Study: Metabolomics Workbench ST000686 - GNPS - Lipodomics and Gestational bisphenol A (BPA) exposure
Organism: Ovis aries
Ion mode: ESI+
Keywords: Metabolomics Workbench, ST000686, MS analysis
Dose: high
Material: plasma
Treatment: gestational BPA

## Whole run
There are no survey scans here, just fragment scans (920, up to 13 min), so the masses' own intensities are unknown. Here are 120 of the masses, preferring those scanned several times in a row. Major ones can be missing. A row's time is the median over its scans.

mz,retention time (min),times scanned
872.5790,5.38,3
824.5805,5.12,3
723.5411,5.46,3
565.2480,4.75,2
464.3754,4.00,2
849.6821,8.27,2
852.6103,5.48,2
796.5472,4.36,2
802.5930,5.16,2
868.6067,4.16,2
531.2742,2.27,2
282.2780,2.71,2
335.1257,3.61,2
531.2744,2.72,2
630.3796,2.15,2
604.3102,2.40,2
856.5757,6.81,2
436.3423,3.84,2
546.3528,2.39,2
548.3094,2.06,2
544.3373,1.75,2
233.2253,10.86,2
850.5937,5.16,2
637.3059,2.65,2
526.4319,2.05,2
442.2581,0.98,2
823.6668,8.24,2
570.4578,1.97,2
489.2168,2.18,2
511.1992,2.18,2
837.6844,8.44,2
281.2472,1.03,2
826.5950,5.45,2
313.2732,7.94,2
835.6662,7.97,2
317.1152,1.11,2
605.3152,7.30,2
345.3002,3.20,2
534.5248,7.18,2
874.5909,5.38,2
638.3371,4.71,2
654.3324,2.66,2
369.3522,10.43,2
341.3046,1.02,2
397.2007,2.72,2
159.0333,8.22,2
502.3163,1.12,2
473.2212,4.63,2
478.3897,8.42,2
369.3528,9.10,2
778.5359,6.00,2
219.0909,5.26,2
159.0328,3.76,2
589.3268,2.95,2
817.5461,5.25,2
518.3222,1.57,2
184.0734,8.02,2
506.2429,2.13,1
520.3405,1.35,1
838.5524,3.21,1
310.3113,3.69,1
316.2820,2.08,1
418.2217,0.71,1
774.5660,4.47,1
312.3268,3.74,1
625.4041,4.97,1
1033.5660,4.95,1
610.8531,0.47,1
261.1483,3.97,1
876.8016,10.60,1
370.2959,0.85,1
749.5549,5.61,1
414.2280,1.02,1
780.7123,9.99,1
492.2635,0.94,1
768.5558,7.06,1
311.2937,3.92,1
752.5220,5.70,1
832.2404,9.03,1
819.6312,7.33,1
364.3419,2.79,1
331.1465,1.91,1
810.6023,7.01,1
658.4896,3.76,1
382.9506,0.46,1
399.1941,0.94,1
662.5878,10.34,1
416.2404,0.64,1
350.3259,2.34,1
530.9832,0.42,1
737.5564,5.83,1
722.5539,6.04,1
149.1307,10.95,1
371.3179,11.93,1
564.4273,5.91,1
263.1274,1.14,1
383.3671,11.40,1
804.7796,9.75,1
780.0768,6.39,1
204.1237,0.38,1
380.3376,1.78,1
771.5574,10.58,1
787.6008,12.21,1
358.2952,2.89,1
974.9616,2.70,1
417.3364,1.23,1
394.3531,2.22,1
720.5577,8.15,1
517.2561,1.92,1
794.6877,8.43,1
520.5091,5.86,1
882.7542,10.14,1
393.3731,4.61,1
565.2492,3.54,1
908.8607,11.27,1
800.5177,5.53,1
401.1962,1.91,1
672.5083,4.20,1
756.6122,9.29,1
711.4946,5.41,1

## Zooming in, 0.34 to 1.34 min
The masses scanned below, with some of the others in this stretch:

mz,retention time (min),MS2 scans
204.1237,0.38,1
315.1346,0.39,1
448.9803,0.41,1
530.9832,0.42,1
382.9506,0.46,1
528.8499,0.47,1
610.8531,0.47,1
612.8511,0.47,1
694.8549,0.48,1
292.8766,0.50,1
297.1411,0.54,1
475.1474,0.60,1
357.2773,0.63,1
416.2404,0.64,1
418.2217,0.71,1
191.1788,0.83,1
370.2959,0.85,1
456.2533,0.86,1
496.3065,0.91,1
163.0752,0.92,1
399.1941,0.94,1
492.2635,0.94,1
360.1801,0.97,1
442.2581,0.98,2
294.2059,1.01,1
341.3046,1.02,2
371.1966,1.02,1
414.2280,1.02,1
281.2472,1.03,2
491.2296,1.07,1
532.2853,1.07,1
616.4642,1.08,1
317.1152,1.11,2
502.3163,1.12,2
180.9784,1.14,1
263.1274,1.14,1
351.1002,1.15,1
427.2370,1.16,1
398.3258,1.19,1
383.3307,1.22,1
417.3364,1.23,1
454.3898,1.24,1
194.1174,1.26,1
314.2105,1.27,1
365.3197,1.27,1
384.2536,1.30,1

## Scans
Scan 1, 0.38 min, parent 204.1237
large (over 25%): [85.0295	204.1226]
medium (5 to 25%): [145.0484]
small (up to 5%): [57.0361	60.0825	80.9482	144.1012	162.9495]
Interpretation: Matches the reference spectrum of Acetylcarnitine. Formula C9H17NO4, ion [M+H]+, structure CC(=O)OC(CC(=O)[O-])C[N+](C)(C)C.
Assigned peaks:
- 85.0295 = C4H5O2+ acylcarnitine marker
- 144.1012 = C7H14NO2+ (C2H4O2 lost)
- 145.0484 = C6H9O4+ (C3H9N lost)
- 204.1226 = C9H18NO4+ precursor

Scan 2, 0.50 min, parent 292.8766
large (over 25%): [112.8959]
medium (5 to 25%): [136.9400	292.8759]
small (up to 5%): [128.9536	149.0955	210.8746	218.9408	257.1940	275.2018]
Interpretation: Reads as salt cluster ion (C2H6O6ClPNaK2+). Confidence 0.95.

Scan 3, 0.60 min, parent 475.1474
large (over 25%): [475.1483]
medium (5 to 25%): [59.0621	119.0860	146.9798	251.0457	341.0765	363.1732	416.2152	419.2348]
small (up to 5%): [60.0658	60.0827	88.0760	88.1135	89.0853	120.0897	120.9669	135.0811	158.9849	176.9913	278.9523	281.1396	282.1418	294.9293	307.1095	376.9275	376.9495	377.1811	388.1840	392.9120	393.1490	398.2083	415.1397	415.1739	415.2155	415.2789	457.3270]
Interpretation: Fragments with one fitting formula: 135.0811 C9H11O+, 119.0860 C9H11+, 88.0760 C4H10NO+.

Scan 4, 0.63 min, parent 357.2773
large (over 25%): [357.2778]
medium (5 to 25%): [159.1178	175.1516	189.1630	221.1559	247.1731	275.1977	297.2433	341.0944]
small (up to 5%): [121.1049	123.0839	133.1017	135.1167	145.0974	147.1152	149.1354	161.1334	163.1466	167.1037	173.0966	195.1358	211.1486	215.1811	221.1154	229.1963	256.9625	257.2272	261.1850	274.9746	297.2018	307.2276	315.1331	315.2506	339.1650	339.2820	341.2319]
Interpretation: Fragments with one fitting formula: 161.1334 C12H17+, 159.1178 C12H15+, 135.1167 C10H15+, 133.1017 C10H13+.

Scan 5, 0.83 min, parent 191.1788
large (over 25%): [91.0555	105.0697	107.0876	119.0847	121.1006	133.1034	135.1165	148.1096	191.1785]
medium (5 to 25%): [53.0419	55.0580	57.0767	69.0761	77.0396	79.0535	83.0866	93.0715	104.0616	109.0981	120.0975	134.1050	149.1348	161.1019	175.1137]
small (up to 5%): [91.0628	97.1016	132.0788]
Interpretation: Best ion formula, uncertain: C14H23+. This ion alone may not settle the call. Confidence 0.75.
Assigned peaks:
- 77.0396 = C6H5+
- 79.0535 = C6H7+
- 83.0866 = C6H11+
- 105.0697 = C8H9+ (C6H14 lost)
- 119.0847 = C9H11+ (C5H12 lost)
- 121.1006 = C9H13+ (C5H10 lost)
- 135.1165 = C10H15+ (C4H8 lost)
- 191.1785 = C14H23+ precursor

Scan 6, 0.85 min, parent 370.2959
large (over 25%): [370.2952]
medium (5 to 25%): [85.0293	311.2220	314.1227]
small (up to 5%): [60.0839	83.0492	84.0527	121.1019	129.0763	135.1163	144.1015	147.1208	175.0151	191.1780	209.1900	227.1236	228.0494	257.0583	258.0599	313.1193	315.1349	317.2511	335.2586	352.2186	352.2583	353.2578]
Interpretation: acylcarnitine; CAR 14:1; C21H39NO4; [M+H]+.
Assigned peaks:
- 83.0492 = C5H7O+
- 85.0293 = C4H5O2+
- 144.1015 = C7H14NO2+
- 191.1780 = C14H23+
- 209.1900 = C14H25O+
- 311.2220 = C18H31O4+ (C3H9N lost)
- 335.2586 = C21H35O3+ (H2O + NH3 lost)
- 370.2952 = C21H40NO4+ precursor

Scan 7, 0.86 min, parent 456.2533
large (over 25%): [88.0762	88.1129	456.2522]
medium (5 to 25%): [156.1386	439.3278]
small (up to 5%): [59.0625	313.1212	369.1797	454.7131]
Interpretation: Fragments with one fitting formula: 88.1129 C5H14N+, 88.0762 C4H10NO+. Ranked ion formulas (unconfirmed): C30H34NO3+ 0.43.

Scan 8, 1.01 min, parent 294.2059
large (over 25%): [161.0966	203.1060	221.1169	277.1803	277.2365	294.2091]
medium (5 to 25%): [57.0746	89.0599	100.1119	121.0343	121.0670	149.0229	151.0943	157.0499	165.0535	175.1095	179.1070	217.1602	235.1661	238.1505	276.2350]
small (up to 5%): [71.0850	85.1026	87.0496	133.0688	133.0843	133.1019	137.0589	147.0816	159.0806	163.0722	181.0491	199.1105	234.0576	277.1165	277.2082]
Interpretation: Composition C17H28NO3+; not identified further. Confidence 1.00.
Assigned peaks:
- 100.1119 = C6H14N+
- 133.1019 = C10H13+
- 149.0229 = C8H5O3+
- 161.0966 = C11H13O+
- 165.0535 = C9H9O3+
- 179.1070 = C11H15O2+
- 217.1602 = C15H21O+ (C2H7NO2 lost)
- 221.1169 = C13H17O3+ (C4H11N lost)
- 277.1803 = C17H25O3+ (NH3 lost)
- 294.2091 = C17H28NO3+ precursor

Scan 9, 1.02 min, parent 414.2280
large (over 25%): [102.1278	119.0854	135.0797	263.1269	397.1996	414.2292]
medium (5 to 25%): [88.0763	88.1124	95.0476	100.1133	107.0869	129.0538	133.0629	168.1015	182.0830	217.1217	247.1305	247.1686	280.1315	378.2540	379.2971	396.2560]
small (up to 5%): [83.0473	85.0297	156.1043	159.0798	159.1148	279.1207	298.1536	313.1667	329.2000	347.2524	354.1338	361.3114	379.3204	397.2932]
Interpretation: Composition C24H32NO5+; not identified further. Confidence 0.99.
Assigned peaks:
- 119.0854 = C9H11+
- 129.0538 = C6H9O3+
- 135.0797 = C9H11O+
- 168.1015 = C9H14NO2+
- 217.1217 = C14H17O2+
- 247.1686 = C16H23O2+
- 263.1269 = C15H19O4+
- 280.1315 = C18H18NO2+
- 397.1996 = C24H29O5+ (NH3 lost)
- 414.2292 = C24H32NO5+ precursor

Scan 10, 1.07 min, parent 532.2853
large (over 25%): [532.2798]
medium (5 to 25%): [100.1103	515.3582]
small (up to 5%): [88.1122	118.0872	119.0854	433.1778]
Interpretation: Fragments with one fitting formula: 119.0854 C9H11+, 118.0872 C5H12NO2+, 88.1122 C5H14N+.

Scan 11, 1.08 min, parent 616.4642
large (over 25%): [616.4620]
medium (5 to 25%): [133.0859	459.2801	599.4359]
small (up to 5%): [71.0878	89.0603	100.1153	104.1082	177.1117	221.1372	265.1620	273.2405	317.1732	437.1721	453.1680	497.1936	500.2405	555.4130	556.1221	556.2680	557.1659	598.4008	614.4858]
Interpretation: Ion C30H66NO11+, likely [M+NH4]+ of C30H62O11; structure open. Confidence 0.96. Class: Organooxygen compounds.
Possible structures for C30H62O11 [M+NH4]+ (probability):
- 0.45 CCCCCCCCCCOCCOCCOCCOCCOCCOCCOCCOCCOCCOCCO
- 0.05 CCCCCCC(CCC)OCCOCCOCCOCCOCCOCCOCCOCCOCCOCCO
- 0.50 other
Assigned peaks:
- 89.0603 = C4H9O2+
- 133.0859 = C6H13O3+
- 177.1117 = C8H17O4+
- 221.1372 = C10H21O5+
- 273.2405 = C16H33O3+
- 317.1732 = C19H25O4+
- 459.2801 = C20H43O11+
- 599.4359 = C30H63O11+ (NH3 lost)
- 616.4620 = C30H66NO11+ precursor

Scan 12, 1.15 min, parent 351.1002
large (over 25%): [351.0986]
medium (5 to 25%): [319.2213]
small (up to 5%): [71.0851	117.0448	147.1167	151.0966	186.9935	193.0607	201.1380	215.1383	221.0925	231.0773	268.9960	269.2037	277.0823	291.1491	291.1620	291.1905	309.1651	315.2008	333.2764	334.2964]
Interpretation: Composition C19H20KO4+; not identified further. This ion alone may not settle the call.

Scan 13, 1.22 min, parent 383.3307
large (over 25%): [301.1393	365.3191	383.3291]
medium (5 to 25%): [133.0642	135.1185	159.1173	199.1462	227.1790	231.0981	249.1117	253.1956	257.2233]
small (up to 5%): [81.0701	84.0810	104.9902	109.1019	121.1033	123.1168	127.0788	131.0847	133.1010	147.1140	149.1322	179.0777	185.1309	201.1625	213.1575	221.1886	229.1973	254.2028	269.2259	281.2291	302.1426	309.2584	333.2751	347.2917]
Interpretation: Composition C27H43O+; not identified further. Confidence 0.99.
Possible structures (probability):
- 0.27 7-dehydrodesmosterol, CC(C)=CCCC(C)C1CCC2C3=CC=C4CC(O)CCC4(C)C3CCC21C as [M+H]+
- 0.11 24-oxocholesterol (LMST01010133), CC(C)C(=O)CCC(C)C1CCC2C3CC=C4CC(O)CCC4(C)C3CCC12C as [M+H-H2O]+
- 0.09 cholesta-5,7-dien-3beta,24S-diol, CC(C)C(O)CCC(C)C1CCC2C3=CC=C4CC(O)CCC4(C)C3CCC21C as [M+H-H2O]+
- 0.04 CC(CC1CCCC1)C1CCC2C3=CC=C4CC(O)CCC4(C)C3CCC21C as [M+H]+
- 0.49 other
Assigned peaks:
- 81.0701 = C6H9+
- 131.0847 = C10H11+
- 133.0642 = C9H9O+
- 159.1173 = C12H15+
- 227.1790 = C17H23+
- 253.1956 = C19H25+
- 309.2584 = C23H33+ (C4H10O lost)
- 365.3191 = C27H41+ (H2O lost)
- 383.3291 = C27H43O+ precursor

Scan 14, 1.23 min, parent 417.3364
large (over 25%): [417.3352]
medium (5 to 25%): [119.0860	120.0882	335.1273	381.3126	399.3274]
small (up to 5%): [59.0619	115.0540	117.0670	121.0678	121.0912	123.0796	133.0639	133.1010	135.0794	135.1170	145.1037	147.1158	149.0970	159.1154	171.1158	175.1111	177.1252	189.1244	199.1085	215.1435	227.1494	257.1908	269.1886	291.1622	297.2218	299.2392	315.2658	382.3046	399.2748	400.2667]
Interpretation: Composition C27H45O3+; not identified further. Confidence 1.00.
Possible structures for C27H44O3 [M+H]+ (probability):
- 0.27 Calcitriol, C=C1C(=CC=C2CCCC3(C)C2CCC3C(C)CCCC(C)(C)O)CC(O)CC1O
- 0.19 Secalciferol, C=C1CCC(O)CC1=CC=C1CCCC2(C)C1CCC2C(C)CCC(O)C(C)(C)O
- 0.14 epoxy-7alpha-hydroxycholesterol, CC(CCC1OC1(C)C)C1CCC2C3C(O)C=C4CC(O)CCC4(C)C3CCC12C
- 0.12 Tacalcitol, C=C1C(=CC=C2CCCC3(C)C2CCC3C(C)CCC(O)C(C)C)CC(O)CC1O
- 0.09 1alpha,25-Dihydroxy-previtamin D3, CC1=C(C=CC2=CCCC3(C)C2CCC3C(C)CCCC(C)(C)O)CC(O)CC1O
- 0.19 other
Assigned peaks:
- 115.0540 = C9H7+
- 119.0860 = C9H11+
- 123.0796 = C8H11O+
- 133.0639 = C9H9O+
- 133.1010 = C10H13+
- 135.0794 = C9H11O+
- 135.1170 = C10H15+
- 147.1158 = C11H15+
- 149.0970 = C10H13O+
- 171.1158 = C13H15+
- 175.1111 = C12H15O+
- 215.1435 = C15H19O+
- 257.1908 = C18H25O+
- 381.3126 = C27H41O+ (2 H2O lost)
- 399.3274 = C27H43O2+ (H2O lost)
- 417.3352 = C27H45O3+ precursor

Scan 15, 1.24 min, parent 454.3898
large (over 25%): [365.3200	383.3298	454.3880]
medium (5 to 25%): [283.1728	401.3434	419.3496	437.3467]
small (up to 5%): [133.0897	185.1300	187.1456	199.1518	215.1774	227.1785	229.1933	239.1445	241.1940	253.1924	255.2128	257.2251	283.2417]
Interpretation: Ion C27H52NO4+, likely [M+NH4]+ of C27H48O4; structure open. Confidence 0.95.
Possible structures for C27H48O4 [M+NH4]+ (probability):
- 0.11 5beta-cholestane-3alpha,7alpha,12alpha,26-tetrol, CC(CO)CCCC(C)C1CCC2C3C(O)CC4CC(O)CCC4(C)C3CC(O)C12C
- 0.09 Cholestane-3,7,12,25-tetrol, CC(CCCC(C)(C)O)C1CCC2C3C(O)CC4CC(O)CCC4(C)C3CC(O)C12C
- 0.07 5beta-Cholestane-3alpha,7alpha,12alpha,23-tetrol, CC(C)CC(O)CC(C)C1CCC2C3C(O)CC4CC(O)CCC4(C)C3CC(O)C12C
- 0.04 5beta-cholestane-3alpha,7alpha,12alpha,24-tetrol, CC(C)C(O)CCC(C)C1CCC2C3C(O)CC4CC(O)CCC4(C)C3CC(O)C12C
- 0.69 other
Assigned peaks:
- 227.1785 = C17H23+
- 365.3200 = C27H41+
- 383.3298 = C27H43O+
- 401.3434 = C27H45O2+ (2 H2O + NH3 lost)
- 419.3496 = C27H47O3+ (H2O + NH3 lost)
- 454.3880 = C27H52NO4+ precursor

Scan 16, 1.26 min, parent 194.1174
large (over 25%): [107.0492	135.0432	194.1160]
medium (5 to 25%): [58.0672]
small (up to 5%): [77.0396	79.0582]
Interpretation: Tentatively (4-carboxyphenyl)methyl-trimethylazanium, C[N+](C)(C)Cc1ccc(C(=O)O)cc1 or a related isomer (C11H16NO2, [M]+). Confidence 0.52.
Possible structures for C11H16NO2 [M]+ (probability):
- 0.34 (4-carboxyphenyl)methyl-trimethylazanium, C[N+](C)(C)Cc1ccc(C(=O)O)cc1
- 0.06 (3-carboxyphenyl)methyl-trimethylazanium, C[N+](C)(C)Cc1cccc(C(=O)O)c1
- 0.60 other
Assigned peaks:
- 107.0492 = C7H7O+ (C4H9NO lost)
- 135.0432 = C8H7O2+ (C3H9N lost)
- 194.1160 = C11H16NO2+ precursor

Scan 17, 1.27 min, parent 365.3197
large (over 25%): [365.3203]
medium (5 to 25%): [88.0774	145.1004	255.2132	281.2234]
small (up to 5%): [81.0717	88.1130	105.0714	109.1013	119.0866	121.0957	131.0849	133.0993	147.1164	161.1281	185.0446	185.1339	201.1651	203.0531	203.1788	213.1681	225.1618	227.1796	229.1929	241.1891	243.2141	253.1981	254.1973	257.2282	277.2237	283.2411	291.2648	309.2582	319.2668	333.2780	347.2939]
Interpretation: Best ion formula, uncertain: C27H41+. This ion alone may not settle the call.

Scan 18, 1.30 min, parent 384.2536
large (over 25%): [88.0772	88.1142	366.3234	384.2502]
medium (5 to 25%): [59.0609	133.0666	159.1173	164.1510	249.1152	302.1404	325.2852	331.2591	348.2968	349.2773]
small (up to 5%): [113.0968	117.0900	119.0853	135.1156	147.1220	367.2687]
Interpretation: Best ion formula, uncertain: C24H34NO3+.

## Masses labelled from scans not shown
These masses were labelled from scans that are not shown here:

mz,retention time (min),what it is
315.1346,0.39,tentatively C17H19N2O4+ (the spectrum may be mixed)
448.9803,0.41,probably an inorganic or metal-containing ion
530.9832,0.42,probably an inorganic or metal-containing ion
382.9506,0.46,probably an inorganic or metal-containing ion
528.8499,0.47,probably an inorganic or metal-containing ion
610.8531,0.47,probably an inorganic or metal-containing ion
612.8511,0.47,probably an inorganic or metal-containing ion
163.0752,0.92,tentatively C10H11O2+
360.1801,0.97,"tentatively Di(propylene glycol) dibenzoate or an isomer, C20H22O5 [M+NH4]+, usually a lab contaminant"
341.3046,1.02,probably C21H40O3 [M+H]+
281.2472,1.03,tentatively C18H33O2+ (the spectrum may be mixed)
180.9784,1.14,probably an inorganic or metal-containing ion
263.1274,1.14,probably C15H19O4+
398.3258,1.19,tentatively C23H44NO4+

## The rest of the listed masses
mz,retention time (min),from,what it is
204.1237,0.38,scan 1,"putatively Acetylcarnitine, C9H17NO4 [M+H]+"
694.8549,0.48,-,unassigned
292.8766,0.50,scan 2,probably a salt cluster ion
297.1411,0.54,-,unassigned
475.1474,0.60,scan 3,unassigned
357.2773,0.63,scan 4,unassigned
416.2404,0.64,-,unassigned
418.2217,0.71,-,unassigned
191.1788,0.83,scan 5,tentatively C14H23+
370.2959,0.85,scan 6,"CAR 14:1, C21H39NO4 [M+H]+"
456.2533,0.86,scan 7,unassigned
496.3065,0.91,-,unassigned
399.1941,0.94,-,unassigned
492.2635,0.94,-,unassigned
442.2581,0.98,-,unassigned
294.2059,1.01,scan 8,C17H28NO3+
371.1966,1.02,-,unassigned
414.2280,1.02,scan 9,C24H32NO5+
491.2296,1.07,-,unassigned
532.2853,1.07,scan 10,unassigned
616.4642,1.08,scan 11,probably C30H62O11 [M+NH4]+
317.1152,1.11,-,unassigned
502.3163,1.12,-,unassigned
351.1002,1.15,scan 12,probably C19H20KO4+
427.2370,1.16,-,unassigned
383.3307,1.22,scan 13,C27H43O+
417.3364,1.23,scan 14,C27H45O3+
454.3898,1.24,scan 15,probably C27H48O4 [M+NH4]+
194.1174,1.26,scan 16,"tentatively (4-carboxyphenyl)methyl-trimethylazanium or an isomer, C11H16NO2 [M]+, usually a lab contaminant"
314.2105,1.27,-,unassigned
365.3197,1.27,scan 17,tentatively C27H41+
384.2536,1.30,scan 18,tentatively C24H34NO3+